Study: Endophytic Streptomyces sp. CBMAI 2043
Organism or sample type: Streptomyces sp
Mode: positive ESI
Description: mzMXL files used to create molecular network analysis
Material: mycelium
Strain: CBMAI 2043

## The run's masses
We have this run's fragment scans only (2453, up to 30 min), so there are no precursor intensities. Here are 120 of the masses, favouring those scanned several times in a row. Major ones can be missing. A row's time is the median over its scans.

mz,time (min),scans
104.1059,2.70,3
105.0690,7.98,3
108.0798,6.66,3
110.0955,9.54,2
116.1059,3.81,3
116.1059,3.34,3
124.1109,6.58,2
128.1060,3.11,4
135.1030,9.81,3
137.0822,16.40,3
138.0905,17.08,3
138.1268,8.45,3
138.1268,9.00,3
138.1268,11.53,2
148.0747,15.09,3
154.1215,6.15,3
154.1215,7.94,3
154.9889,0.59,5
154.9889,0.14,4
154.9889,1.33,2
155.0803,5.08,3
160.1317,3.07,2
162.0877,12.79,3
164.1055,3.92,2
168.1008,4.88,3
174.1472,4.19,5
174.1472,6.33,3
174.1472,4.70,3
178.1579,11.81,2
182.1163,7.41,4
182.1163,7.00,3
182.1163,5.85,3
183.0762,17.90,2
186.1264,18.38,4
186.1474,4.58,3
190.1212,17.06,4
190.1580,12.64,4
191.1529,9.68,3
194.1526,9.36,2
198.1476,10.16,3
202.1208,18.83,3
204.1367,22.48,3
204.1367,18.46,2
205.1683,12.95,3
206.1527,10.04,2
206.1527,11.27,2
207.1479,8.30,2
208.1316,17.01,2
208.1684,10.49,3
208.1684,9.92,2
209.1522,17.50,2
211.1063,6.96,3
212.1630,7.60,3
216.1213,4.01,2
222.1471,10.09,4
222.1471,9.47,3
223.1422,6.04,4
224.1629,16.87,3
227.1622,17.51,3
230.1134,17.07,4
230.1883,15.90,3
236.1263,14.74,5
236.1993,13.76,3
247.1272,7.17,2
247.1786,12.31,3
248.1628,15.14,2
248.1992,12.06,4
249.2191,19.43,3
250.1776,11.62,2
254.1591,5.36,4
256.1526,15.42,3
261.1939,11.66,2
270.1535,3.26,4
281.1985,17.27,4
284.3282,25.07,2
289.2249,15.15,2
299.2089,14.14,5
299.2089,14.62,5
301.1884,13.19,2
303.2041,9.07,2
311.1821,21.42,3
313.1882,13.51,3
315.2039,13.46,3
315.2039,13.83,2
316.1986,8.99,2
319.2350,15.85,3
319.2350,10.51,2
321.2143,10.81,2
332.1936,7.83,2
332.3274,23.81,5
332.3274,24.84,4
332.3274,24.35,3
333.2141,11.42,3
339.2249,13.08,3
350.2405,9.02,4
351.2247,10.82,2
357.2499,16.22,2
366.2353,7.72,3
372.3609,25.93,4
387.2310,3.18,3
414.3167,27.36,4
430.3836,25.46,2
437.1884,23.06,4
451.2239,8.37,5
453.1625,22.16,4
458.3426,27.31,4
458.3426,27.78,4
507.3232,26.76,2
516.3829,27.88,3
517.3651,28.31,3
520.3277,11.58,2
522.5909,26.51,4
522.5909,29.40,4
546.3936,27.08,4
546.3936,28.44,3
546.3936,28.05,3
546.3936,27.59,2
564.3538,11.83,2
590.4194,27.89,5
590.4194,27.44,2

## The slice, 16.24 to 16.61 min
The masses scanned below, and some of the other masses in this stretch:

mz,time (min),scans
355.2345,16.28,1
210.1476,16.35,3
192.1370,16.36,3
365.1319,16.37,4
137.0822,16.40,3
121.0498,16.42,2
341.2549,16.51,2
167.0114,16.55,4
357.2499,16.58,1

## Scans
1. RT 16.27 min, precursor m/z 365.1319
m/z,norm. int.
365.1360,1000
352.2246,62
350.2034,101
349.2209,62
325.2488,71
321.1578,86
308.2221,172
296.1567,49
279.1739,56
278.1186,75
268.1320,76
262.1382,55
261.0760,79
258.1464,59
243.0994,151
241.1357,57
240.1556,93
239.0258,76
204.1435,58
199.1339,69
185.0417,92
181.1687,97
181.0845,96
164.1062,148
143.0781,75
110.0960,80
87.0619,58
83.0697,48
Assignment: Tentative composition C20H22NaO5+. This scan alone may not settle the call.

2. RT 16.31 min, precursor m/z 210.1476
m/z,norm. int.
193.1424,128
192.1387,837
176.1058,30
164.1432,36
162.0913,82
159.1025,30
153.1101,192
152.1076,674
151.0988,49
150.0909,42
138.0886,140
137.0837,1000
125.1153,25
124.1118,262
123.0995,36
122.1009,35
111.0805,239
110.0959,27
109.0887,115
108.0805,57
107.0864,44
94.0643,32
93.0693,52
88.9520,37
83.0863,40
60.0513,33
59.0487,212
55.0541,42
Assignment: Ion C12H20NO2+, likely [M+H]+ of C12H19NO2; structure open. (p = 0.97).
Peak formulas, by exact mass: 55.0541: C4H7+; 59.0487: C3H7O+; 83.0863: C6H11+; 93.0693: C7H9+; 107.0864: C8H11+; 108.0805: C7H10N+; 111.0805: C7H11O+; 124.1118: C8H14N+; 137.0837: C8H11NO+•; 150.0909: C9H12NO+; 152.1076: C9H14NO+; 162.0913: C10H12NO+; 192.1387: C12H18NO+

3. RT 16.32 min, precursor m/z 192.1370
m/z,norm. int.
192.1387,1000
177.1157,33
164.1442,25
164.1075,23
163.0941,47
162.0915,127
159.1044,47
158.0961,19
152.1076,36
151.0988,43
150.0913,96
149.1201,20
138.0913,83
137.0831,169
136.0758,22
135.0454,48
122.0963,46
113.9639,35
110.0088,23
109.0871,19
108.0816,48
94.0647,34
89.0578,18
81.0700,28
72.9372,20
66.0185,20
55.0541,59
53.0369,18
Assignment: Composition C12H18NO+; not identified further. (p = 0.99).
Peak formulas, by exact mass: 55.0541: C4H7+; 81.0700: C6H9+; 94.0647: C6H8N+; 108.0816: C7H10N+; 122.0963: C8H12N+; 136.0758: C8H10NO+; 137.0831: C8H11NO+•; 138.0913: C8H12NO+; 149.1201: C10H15N+•; 150.0913: C9H12NO+; 151.0988: C9H13NO+•; 152.1076: C9H14NO+; 158.0961: C11H12N+; 159.1044: C11H13N+•; 162.0915: C10H12NO+; 164.1075: C10H14NO+; 164.1442: C11H18N+; 177.1157: C11H15NO+•; 192.1387: C12H18NO+ precursor

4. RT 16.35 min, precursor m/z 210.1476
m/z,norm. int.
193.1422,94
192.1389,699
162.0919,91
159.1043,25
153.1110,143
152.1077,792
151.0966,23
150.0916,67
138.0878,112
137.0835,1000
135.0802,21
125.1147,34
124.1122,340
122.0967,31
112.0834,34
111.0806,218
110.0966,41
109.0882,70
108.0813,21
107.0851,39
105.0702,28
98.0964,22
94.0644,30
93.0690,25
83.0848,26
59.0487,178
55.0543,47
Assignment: Ion C12H20NO2+, likely [M+H]+ of C12H19NO2; structure open. (p = 0.97).
Peak formulas, by exact mass: 55.0543: C4H7+; 59.0487: C3H7O+; 110.0966: C7H12N+; 111.0806: C7H11O+; 124.1122: C8H14N+; 137.0835: C8H11NO+•; 150.0916: C9H12NO+; 152.1077: C9H14NO+; 162.0919: C10H12NO+; 192.1389: C12H18NO+

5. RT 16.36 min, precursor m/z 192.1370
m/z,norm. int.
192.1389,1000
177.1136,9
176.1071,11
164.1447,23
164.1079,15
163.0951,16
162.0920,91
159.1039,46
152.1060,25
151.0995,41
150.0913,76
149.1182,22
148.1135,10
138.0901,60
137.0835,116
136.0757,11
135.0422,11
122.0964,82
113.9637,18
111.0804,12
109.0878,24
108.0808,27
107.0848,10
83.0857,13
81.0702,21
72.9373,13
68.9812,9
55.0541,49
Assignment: Composition C12H18NO+; not identified further. (p = 0.99).
Peak formulas, by exact mass: 55.0541: C4H7+; 81.0702: C6H9+; 83.0857: C6H11+; 107.0848: C8H11+; 108.0808: C7H10N+; 111.0804: C7H11O+; 122.0964: C8H12N+; 136.0757: C8H10NO+; 137.0835: C8H11NO+•; 150.0913: C9H12NO+; 151.0995: C9H13NO+•; 159.1039: C11H13N+•; 162.0920: C10H12NO+; 164.1079: C10H14NO+; 176.1071: C11H14NO+; 192.1389: C12H18NO+ precursor

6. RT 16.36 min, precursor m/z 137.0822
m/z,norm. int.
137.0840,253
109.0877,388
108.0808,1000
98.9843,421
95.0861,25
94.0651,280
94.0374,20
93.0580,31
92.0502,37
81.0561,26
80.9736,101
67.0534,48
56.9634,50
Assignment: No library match. No formula scored well. Neutral losses: CO to 109.0877. Fragments with one fitting formula: 108.0808 C7H10N+, 94.0651 C6H8N+.

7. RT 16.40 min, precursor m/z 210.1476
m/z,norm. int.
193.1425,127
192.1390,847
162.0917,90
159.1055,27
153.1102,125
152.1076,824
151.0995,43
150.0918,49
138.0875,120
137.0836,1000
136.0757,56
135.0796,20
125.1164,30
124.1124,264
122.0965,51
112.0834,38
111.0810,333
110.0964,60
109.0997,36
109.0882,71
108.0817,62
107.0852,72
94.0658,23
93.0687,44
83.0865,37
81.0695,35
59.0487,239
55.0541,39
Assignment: Ion C12H20NO2+, likely [M+H]+ of C12H19NO2; structure open. (p = 0.97).
Peak formulas, by exact mass: 59.0487: C3H7O+; 107.0852: C8H11+; 108.0817: C7H10N+; 110.0964: C7H12N+; 111.0810: C7H11O+; 122.0965: C8H12N+; 124.1124: C8H14N+; 136.0757: C8H10NO+; 137.0836: C8H11NO+•; 150.0918: C9H12NO+; 152.1076: C9H14NO+; 162.0917: C10H12NO+; 192.1390: C12H18NO+

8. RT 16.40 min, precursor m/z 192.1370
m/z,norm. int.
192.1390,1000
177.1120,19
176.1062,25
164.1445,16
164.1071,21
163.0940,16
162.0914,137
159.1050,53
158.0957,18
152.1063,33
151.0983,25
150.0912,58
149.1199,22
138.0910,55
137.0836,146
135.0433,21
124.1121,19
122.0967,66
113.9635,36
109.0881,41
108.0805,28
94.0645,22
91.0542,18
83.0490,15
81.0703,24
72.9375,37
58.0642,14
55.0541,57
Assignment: Composition C12H18NO+; not identified further. (p = 0.99).
Peak formulas, by exact mass: 55.0541: C4H7+; 58.0642: C3H8N+; 81.0703: C6H9+; 83.0490: C5H7O+; 91.0542: C7H7+; 94.0645: C6H8N+; 108.0805: C7H10N+; 122.0967: C8H12N+; 124.1121: C8H14N+; 137.0836: C8H11NO+•; 138.0910: C8H12NO+; 149.1199: C10H15N+•; 150.0912: C9H12NO+; 151.0983: C9H13NO+•; 152.1063: C9H14NO+; 158.0957: C11H12N+; 159.1050: C11H13N+•; 162.0914: C10H12NO+; 164.1071: C10H14NO+; 176.1062: C11H14NO+; 192.1390: C12H18NO+ precursor

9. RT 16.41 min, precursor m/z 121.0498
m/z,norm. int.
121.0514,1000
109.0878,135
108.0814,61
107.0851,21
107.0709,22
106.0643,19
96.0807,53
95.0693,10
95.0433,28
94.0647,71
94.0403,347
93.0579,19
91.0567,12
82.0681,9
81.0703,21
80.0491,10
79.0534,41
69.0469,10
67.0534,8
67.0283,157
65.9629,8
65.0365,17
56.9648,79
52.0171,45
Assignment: Ion C5H5N4+, likely [M+H]+ of C5H4N4; structure open. (p = 0.99).
Peak formulas, by exact mass: 67.0283: C3H3N2+; 94.0403: C4H4N3+; 121.0514: C5H5N4+ precursor
Chance of each structure for C5H4N4 [M+H]+: Purine, c1ncc2nc[nH]c2n1: 0.19; 1H-pyrrolo[2,3-d]imidazol-5-imine, N=C1C=c2[nH]cnc2=N1: 0.06; 2-(1H-azirin-2-yl)-1,3,5-triazine, C1=C(c2ncncn2)N1: 0.04; 2,4,7,8-tetrazabicyclo[4.2.1]nona-1(8),2,4,6(9)-tetraene, C1=NC=Nc2cc1[nH]n2: 0.04; none of these: 0.67

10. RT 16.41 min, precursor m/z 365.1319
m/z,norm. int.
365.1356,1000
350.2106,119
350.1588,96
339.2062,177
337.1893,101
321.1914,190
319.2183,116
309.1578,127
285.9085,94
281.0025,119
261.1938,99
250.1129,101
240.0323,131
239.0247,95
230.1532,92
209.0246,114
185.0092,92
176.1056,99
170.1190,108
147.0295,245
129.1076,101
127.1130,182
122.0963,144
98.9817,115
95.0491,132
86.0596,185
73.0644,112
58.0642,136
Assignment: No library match. No formula scored well. Fragments with one fitting formula: 122.0963 C8H12N+, 86.0596 C4H8NO+.

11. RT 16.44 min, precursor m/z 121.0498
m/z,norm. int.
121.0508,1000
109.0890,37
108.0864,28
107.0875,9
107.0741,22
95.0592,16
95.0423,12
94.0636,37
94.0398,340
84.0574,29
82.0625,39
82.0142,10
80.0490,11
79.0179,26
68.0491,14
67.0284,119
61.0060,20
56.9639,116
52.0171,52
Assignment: Ion C5H5N4+, likely [M+H]+ of C5H4N4; structure open. This scan alone may not settle the call. (p = 0.93).
Peak formulas, by exact mass: 67.0284: C3H3N2+; 94.0398: C4H4N3+; 121.0508: C5H5N4+ precursor
Chance of each structure for C5H4N4 [M+H]+: Purine, c1ncc2nc[nH]c2n1: 0.34; 1H-pyrrolo[2,3-d]imidazol-5-imine, N=C1C=c2[nH]cnc2=N1: 0.05; 2-(1H-azirin-2-yl)-1,3,5-triazine, C1=C(c2ncncn2)N1: 0.04; 2,4,7,8-tetrazabicyclo[4.2.1]nona-1(8),2,4,6(9)-tetraene, C1=NC=Nc2cc1[nH]n2: 0.03; none of these: 0.54

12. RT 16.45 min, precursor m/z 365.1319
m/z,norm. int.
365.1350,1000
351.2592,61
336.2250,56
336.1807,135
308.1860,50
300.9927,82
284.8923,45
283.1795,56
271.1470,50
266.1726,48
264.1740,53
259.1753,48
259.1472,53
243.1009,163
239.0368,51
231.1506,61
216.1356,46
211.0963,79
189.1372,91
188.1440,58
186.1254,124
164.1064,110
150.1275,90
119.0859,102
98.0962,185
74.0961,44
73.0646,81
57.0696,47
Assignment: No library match. No formula scored well. Fragments with one fitting formula: 150.1275 C10H16N+, 119.0859 C9H11+, 98.0962 C6H12N+, 74.0961 C4H12N+, 57.0696 C4H9+.

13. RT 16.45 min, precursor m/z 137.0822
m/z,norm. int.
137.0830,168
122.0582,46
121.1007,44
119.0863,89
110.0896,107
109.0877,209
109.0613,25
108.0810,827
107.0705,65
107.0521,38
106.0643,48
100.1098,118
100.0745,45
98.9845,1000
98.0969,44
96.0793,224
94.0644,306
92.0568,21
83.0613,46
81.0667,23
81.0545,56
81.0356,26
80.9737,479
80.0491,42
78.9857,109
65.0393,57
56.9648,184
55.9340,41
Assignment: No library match. No formula scored well. Neutral losses: CO to 109.0877. Fragments with one fitting formula: 108.0810 C7H10N+, 107.0705 C4H11O3+, 94.0644 C6H8N+.

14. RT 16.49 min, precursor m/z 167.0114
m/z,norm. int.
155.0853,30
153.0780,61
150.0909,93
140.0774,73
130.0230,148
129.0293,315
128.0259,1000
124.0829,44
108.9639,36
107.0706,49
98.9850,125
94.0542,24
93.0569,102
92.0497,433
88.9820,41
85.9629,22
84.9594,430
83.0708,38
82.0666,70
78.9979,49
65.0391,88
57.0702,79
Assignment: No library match. No formula scored well. Fragments with one fitting formula: 92.0497 C6H6N+.

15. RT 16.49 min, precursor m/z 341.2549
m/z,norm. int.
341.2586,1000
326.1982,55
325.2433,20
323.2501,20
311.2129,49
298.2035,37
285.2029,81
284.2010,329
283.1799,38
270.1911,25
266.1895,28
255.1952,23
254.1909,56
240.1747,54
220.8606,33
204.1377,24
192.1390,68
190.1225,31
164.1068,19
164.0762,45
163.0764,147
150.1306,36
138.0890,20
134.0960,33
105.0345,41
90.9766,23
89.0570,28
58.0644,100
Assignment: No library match. No formula scored well. Fragments with one fitting formula: 134.0960 C9H12N+, 58.0644 C3H8N+.

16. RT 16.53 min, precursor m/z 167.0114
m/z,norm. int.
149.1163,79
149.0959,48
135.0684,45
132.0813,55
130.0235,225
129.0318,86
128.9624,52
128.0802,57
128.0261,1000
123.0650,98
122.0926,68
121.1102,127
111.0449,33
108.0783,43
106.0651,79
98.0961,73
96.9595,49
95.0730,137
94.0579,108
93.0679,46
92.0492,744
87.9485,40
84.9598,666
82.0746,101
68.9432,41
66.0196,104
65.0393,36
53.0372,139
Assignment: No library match. No formula scored well. Fragments with one fitting formula: 92.0492 C6H6N+.

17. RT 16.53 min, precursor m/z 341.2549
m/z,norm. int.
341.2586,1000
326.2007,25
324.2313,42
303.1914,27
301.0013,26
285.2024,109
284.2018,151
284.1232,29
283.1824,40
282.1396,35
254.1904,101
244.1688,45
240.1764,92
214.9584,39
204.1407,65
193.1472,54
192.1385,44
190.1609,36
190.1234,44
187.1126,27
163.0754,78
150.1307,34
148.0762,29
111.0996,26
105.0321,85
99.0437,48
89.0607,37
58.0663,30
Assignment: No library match. No formula scored well. Neutral losses: NH3 to 324.2313.

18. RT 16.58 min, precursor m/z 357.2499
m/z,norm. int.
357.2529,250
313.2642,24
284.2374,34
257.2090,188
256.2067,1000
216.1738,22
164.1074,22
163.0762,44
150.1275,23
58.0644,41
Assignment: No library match. Candidate ion formulas, none certain: C22H33N2O2+, score 0.89. The first would be C22H32N2O2 as [M+H]+. Assuming C22H33N2O2+: assigned product ions: 256.2067 C18H26N+, 163.0762 C10H11O2+, 58.0644 C3H8N+.

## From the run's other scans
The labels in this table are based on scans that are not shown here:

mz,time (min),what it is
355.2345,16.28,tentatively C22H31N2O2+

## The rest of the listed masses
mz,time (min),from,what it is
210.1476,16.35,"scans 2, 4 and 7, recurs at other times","probably C12H19NO2 [M+H]+ (perhaps background, or a peak's tail)"
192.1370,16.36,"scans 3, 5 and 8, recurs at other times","C12H18NO+ (perhaps background, or a peak's tail)"
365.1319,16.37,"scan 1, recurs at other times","tentatively C20H22NaO5+ (perhaps background, or a peak's tail)"
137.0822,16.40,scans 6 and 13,no label
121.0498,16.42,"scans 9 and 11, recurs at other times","probably C5H4N4 [M+H]+ (perhaps background, or a peak's tail)"
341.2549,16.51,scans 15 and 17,no label
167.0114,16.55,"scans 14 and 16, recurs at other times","no label (perhaps background, or a peak's tail)"
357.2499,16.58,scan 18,no label